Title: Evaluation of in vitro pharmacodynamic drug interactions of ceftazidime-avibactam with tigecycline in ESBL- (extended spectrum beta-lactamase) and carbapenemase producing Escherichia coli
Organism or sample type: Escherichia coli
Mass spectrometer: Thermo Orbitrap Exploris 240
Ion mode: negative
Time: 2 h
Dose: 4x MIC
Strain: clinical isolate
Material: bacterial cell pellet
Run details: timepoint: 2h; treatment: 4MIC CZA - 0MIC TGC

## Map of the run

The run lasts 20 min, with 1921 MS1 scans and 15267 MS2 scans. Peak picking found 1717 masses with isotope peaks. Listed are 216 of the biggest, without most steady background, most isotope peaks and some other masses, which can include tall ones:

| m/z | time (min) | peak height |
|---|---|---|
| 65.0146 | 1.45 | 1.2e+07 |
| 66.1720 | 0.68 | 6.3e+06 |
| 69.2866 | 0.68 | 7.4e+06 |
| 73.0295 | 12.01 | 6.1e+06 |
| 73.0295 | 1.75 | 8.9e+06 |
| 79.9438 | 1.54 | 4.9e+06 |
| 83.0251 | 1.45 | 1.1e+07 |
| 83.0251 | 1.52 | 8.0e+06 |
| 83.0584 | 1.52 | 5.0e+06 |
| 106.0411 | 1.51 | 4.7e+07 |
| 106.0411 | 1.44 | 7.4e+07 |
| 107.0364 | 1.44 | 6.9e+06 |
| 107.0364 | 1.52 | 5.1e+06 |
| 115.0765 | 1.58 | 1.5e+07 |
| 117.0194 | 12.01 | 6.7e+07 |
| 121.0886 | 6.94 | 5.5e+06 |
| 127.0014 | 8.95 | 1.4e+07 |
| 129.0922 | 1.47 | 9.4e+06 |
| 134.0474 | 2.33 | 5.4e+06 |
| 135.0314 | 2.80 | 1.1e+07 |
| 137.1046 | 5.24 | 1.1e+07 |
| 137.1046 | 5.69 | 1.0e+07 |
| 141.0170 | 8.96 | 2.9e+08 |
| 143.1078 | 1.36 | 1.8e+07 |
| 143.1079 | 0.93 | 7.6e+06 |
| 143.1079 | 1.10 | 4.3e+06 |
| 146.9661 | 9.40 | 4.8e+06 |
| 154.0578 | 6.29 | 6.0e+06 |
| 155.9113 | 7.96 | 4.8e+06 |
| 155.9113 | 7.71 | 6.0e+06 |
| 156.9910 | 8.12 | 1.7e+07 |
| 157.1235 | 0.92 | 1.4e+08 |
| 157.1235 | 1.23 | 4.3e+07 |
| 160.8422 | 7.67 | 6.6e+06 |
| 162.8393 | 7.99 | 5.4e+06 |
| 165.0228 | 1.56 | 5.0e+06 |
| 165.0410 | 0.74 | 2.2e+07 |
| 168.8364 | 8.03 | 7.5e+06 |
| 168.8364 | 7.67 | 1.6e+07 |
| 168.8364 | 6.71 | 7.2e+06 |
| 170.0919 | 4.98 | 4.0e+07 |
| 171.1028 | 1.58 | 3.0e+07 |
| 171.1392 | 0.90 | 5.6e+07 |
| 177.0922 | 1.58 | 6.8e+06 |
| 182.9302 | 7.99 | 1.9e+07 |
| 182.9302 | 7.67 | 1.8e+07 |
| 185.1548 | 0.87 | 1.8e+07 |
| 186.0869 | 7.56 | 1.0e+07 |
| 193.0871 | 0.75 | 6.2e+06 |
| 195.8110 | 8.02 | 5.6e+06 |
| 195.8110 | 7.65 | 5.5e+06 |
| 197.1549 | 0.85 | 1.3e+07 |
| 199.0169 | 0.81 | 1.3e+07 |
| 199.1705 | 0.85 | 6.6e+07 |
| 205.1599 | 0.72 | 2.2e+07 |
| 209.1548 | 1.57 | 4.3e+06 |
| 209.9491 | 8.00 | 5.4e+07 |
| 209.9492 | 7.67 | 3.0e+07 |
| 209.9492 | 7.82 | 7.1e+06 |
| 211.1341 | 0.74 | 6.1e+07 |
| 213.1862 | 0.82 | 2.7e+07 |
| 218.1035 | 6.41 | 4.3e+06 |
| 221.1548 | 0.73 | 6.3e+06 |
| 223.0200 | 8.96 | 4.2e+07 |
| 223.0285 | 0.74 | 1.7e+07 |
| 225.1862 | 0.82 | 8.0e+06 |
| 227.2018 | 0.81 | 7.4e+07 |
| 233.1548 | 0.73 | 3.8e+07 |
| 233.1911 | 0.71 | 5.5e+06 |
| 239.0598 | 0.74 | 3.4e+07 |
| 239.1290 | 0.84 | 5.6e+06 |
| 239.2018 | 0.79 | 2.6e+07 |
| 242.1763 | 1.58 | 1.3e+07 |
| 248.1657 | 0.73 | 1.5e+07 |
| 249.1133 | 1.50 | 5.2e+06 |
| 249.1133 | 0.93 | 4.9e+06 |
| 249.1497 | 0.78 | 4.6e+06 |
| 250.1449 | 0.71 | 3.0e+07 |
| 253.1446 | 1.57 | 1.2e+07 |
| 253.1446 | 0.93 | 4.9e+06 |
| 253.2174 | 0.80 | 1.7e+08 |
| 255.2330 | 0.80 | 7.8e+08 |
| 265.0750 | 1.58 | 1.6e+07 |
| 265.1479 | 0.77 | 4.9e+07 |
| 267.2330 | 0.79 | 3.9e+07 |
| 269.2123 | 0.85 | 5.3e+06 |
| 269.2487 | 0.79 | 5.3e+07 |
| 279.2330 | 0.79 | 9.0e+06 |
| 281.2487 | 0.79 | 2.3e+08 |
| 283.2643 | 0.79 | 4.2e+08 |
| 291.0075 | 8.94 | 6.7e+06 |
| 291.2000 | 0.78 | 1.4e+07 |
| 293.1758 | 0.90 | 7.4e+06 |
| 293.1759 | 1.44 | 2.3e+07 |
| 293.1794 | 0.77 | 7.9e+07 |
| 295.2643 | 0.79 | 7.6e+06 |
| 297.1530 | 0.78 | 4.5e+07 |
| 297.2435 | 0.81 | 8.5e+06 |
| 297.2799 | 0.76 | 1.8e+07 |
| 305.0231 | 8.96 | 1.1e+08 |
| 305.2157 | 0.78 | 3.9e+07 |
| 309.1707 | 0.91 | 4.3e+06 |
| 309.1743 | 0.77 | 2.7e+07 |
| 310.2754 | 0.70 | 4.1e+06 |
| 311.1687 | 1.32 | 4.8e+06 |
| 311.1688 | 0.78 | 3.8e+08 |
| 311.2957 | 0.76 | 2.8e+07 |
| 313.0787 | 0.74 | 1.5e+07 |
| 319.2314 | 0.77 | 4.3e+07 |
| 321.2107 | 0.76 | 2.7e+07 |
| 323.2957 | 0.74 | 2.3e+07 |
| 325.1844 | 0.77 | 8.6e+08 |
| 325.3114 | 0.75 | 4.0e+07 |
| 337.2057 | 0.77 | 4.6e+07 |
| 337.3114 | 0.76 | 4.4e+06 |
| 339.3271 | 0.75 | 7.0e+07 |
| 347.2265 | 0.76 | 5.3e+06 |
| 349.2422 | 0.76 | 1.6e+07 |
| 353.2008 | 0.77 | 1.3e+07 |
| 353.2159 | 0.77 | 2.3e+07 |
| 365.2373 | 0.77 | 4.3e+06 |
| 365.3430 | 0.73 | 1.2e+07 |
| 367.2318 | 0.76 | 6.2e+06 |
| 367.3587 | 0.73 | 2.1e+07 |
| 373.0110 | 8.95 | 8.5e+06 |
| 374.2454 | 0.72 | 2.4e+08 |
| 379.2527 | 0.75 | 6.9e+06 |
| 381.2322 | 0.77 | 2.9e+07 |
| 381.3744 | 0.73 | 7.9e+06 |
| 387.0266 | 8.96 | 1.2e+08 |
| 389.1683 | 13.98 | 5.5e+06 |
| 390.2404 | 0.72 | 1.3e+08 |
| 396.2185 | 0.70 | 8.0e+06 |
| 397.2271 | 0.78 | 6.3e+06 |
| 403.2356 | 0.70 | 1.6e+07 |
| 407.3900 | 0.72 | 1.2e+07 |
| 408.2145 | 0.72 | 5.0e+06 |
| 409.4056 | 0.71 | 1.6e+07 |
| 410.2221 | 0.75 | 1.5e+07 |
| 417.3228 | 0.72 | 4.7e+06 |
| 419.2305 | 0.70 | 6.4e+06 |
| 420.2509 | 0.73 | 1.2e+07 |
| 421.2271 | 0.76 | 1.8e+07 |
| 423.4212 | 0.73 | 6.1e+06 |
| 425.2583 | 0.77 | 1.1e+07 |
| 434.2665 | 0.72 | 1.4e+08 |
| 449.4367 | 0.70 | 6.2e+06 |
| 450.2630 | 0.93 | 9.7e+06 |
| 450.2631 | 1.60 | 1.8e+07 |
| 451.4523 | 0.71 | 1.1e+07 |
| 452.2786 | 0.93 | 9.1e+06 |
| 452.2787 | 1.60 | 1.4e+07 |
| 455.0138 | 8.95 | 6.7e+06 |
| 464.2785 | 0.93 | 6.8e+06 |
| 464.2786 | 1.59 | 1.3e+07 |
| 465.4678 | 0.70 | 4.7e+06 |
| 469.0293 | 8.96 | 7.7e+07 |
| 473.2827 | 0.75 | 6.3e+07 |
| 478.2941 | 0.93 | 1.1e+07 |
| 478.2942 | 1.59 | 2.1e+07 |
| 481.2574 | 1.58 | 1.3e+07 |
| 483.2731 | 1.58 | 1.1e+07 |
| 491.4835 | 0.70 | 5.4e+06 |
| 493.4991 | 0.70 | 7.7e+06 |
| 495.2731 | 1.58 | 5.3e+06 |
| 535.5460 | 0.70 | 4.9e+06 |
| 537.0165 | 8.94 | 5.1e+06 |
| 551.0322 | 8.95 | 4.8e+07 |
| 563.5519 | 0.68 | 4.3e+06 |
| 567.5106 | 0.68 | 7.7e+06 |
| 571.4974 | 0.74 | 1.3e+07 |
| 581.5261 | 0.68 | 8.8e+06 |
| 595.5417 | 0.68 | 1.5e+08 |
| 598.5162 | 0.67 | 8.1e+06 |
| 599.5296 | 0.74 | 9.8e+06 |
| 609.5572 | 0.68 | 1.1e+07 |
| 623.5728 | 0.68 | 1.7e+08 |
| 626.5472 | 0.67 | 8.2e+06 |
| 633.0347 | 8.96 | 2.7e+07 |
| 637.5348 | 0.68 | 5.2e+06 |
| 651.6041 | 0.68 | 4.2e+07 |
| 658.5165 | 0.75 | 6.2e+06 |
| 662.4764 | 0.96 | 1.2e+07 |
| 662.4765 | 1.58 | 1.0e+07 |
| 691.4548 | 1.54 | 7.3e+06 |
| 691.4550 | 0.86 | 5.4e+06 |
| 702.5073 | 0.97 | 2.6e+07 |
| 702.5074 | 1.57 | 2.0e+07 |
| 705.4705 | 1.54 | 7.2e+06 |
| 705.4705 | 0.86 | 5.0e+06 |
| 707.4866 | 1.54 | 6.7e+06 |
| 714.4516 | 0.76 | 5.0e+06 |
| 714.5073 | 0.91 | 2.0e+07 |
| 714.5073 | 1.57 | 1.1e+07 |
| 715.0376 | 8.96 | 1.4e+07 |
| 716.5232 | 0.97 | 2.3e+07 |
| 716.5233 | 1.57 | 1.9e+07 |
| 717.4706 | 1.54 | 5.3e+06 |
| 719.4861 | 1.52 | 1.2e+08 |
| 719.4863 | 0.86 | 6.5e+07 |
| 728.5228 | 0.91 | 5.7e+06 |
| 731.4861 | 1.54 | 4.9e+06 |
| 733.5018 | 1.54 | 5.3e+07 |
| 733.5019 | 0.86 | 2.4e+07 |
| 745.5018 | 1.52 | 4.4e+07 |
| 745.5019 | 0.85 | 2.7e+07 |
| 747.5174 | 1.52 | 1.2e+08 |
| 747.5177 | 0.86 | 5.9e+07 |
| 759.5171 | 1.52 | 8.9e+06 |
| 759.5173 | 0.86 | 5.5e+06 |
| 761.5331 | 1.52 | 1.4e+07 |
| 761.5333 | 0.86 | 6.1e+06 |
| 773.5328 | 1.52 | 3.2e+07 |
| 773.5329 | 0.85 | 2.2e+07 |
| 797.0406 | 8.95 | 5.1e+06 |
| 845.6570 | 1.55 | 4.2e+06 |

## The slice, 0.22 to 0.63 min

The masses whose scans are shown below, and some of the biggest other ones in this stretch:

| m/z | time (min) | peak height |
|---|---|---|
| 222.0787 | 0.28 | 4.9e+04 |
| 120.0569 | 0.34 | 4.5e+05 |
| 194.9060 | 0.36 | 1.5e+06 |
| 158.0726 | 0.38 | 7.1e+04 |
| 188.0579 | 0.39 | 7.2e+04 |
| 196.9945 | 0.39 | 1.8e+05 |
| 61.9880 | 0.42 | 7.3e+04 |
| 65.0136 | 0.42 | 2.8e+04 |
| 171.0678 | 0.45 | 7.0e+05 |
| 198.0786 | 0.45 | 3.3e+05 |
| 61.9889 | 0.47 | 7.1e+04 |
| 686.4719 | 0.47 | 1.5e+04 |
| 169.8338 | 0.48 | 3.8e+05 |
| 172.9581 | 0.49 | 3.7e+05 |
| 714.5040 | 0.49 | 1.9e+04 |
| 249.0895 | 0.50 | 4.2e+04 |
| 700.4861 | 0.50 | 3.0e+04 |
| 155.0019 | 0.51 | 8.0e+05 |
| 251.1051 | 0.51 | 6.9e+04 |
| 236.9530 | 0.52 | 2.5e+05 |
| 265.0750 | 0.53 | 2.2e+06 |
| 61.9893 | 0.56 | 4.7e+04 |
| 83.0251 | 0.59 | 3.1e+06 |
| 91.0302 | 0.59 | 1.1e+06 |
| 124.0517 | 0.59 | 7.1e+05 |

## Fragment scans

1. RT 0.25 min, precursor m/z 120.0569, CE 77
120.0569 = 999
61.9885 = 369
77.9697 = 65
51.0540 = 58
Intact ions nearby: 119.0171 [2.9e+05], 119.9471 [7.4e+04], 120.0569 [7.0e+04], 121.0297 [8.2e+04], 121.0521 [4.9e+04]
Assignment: Composition C6H6N3-; not identified further. A better scan would help confirm this. The spectrum may be mixed.

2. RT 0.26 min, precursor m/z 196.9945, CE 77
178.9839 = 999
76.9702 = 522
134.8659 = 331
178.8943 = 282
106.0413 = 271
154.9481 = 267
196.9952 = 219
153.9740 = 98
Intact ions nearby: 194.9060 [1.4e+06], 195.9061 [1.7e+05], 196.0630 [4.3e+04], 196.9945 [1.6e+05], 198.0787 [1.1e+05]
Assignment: Likely inorganic or metal-containing ion. Estimated probability 0.80. The spectrum may be mixed.

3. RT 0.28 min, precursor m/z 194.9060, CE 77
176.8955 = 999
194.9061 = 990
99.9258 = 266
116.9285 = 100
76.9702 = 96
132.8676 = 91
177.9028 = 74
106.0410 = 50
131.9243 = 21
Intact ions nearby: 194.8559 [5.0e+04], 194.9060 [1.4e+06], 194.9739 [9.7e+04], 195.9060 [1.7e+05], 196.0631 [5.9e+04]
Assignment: Likely inorganic or metal-containing ion. Estimated probability 0.80.

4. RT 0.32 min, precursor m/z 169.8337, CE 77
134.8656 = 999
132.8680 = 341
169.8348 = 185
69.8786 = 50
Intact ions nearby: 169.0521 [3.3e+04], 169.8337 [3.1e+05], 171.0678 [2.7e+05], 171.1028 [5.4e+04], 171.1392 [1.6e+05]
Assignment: Likely inorganic or metal-containing ion. A better scan would help confirm this. Estimated probability 0.78.

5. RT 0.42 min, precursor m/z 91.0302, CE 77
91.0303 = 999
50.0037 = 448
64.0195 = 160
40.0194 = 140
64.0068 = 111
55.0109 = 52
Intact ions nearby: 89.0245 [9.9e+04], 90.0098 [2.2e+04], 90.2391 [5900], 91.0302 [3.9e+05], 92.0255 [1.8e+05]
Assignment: Composition C5H3N2-; not identified further. Estimated probability 1.00.
Assigned peaks: 50.0037 = C3N- (C2H3N lost); 64.0068 = C3N2-•; 64.0195 = C4H2N- (HCN lost); 91.0303 = C5H3N2- (precursor)

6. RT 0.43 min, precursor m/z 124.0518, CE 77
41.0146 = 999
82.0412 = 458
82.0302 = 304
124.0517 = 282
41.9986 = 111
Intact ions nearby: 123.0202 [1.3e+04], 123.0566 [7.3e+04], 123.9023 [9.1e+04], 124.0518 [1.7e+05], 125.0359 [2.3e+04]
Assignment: Composition C5H6N3O-; not identified further. Estimated probability 1.00.
Assigned peaks: 41.9986 = CNO- (C4H6N2 lost); 82.0302 = C4H4NO- (CH2N2 lost); 82.0412 = C3H4N3- (C2H2O lost); 124.0517 = C5H6N3O- (precursor)

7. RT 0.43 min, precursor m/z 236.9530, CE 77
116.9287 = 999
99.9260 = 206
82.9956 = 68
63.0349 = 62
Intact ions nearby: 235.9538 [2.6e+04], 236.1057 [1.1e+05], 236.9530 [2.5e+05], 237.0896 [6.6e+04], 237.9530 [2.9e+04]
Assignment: Likely inorganic or metal-containing ion. A better scan would help confirm this. Estimated probability 0.78.

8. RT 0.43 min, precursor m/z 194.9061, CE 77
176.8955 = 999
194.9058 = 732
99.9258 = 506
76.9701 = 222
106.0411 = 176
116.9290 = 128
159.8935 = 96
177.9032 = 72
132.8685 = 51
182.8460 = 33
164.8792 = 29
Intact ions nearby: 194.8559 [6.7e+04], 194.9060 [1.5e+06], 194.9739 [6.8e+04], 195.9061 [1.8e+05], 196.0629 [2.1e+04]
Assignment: Likely inorganic or metal-containing ion. Estimated probability 0.80.

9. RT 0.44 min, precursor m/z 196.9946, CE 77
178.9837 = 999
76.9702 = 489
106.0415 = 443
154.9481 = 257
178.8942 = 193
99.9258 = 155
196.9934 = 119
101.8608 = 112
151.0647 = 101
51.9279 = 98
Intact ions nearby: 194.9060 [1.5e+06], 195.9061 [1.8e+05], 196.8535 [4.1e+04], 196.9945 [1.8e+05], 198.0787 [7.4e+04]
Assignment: Likely inorganic or metal-containing ion. Estimated probability 0.80. The spectrum may be mixed.

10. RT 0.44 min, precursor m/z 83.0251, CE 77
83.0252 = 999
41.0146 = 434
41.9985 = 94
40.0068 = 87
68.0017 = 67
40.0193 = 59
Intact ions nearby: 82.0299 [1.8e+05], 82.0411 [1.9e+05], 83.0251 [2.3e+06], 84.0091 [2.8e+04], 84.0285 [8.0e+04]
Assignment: C3H3N2O-; most likely C3H4N2O as [M-H]-. No structure assigned. Estimated probability 0.97.
Assigned peaks: 40.0193 = C2H2N- (HNCO lost); 41.9985 = CNO- (C2H3N lost); 68.0017 = C2N2O-•; 83.0252 = C3H3N2O- (precursor)
Structure candidates for C3H4N2O [M-H]-, most likely first: N-cyanoacetamide, CC(=O)NC#N 0.43; other 0.57

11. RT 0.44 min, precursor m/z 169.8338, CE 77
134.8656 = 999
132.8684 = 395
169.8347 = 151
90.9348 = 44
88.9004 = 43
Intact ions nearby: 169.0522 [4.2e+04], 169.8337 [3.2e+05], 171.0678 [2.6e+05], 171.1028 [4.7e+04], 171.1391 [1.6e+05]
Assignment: Likely inorganic or metal-containing ion. A better scan would help confirm this. Estimated probability 0.78.

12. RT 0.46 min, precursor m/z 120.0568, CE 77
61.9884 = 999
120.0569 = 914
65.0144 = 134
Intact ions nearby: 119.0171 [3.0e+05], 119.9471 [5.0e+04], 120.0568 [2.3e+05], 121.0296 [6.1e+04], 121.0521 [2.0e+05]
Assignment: Composition C6H6N3-; not identified further. A better scan would help confirm this.

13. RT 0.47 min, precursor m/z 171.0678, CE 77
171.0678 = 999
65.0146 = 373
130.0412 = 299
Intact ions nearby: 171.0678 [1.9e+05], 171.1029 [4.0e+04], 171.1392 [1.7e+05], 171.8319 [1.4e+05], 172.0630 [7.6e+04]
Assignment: C9H7N4-; most likely C9H8N4 as [M-H]-. No structure assigned. Estimated probability 0.96.
Assigned peaks: 65.0146 = C3HN2-; 130.0412 = C7H4N3- (C2H3N lost); 171.0678 = C9H7N4- (precursor)

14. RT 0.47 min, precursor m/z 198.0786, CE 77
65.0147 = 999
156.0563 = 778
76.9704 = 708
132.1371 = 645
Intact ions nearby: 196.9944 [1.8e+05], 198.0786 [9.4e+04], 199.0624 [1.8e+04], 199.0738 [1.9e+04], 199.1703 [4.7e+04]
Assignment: C10H8N5-; most likely C10H9N5 as [M-H]-. No structure assigned. Estimated probability 0.72.
Assigned peaks: 65.0147 = C3HN2-; 156.0563 = C9H6N3- (CH2N2 lost)
Structure candidates for C10H9N5 [M-H]-, most likely first: 4-(1H-pyrrol-2-yl)-1H-imidazo[4,5-c]pyridin-2-amine, Nc1nc2c(-c3ccc[nH]3)nccc2[nH]1 0.11; 4,8-dihydroimidazo[4,5-b]indole-7-carboximidamide, N=C(N)C1=CC=c2[nH]c3c(c2C1)N=CN=3 0.03; other 0.86

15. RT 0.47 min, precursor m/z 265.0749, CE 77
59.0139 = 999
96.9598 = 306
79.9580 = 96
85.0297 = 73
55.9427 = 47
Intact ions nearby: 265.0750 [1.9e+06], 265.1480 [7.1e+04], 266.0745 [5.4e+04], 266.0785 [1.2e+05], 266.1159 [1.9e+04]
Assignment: C10H17O6S-; most likely C10H18O6S as [M-H]-. No structure assigned. A better scan would help confirm this. Estimated probability 0.79.
Assigned peaks: 59.0139 = C2H3O2-; 85.0297 = C4H5O2-; 96.9598 = HO4S-

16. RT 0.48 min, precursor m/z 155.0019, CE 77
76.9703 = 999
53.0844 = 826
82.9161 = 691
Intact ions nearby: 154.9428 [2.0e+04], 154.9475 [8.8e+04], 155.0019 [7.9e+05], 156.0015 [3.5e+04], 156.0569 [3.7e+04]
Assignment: Tentative composition C3H7O5S-.

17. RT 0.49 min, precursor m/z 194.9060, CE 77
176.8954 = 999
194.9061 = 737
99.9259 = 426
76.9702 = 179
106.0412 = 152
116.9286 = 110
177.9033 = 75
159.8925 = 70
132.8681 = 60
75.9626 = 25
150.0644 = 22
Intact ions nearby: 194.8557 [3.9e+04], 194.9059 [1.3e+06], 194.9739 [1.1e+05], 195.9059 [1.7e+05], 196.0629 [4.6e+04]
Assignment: Likely inorganic or metal-containing ion. Estimated probability 0.80.

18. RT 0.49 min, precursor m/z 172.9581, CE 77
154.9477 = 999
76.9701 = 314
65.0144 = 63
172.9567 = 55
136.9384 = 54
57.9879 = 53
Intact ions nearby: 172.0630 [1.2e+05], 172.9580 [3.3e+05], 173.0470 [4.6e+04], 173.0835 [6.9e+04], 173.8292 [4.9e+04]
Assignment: Tentative composition C2H5O5S2-. A better scan would help confirm this. Estimated probability 0.70.
Assigned peaks: 76.9701 = CHO2S- (CH4O3S lost); 154.9477 = C2H3O4S2- (H2O lost); 172.9567 = C2H5O5S2- (precursor)

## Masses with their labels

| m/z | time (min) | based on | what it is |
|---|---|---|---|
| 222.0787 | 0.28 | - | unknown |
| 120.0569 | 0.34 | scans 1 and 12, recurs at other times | probably C6H6N3- (the spectrum may be mixed) (perhaps background, or a peak's tail) |
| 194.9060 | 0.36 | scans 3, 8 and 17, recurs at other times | probably an inorganic or metal-containing ion (perhaps background, or a peak's tail) |
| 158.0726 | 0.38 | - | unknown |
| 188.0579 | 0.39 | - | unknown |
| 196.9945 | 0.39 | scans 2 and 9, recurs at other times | probably an inorganic or metal-containing ion (perhaps background, or a peak's tail) |
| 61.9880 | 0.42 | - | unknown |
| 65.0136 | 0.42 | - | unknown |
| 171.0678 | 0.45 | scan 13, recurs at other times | probably C9H8N4 [M-H]- (perhaps background, or a peak's tail) |
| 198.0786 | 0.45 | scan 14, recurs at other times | probably C10H9N5 [M-H]- (perhaps background, or a peak's tail) |
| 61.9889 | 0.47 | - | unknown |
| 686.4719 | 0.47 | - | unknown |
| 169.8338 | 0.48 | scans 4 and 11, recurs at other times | probably an inorganic or metal-containing ion (perhaps background, or a peak's tail) |
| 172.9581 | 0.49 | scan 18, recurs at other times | tentatively C2H5O5S2- (perhaps background, or a peak's tail) |
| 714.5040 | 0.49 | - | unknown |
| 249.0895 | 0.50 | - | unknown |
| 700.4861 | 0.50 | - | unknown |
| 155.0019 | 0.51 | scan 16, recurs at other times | tentatively C3H7O5S- (perhaps background, or a peak's tail) |
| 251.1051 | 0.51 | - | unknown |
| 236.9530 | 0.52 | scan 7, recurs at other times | probably an inorganic or metal-containing ion (perhaps background, or a peak's tail) |
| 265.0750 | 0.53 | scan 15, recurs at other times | probably C10H18O6S [M-H]- (perhaps background, or a peak's tail) |
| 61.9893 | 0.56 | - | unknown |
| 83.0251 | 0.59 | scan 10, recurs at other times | probably C3H4N2O [M-H]- (perhaps background, or a peak's tail) |
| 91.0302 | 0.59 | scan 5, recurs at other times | C5H3N2- (perhaps background, or a peak's tail) |
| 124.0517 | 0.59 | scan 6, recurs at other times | C5H6N3O- (perhaps background, or a peak's tail) |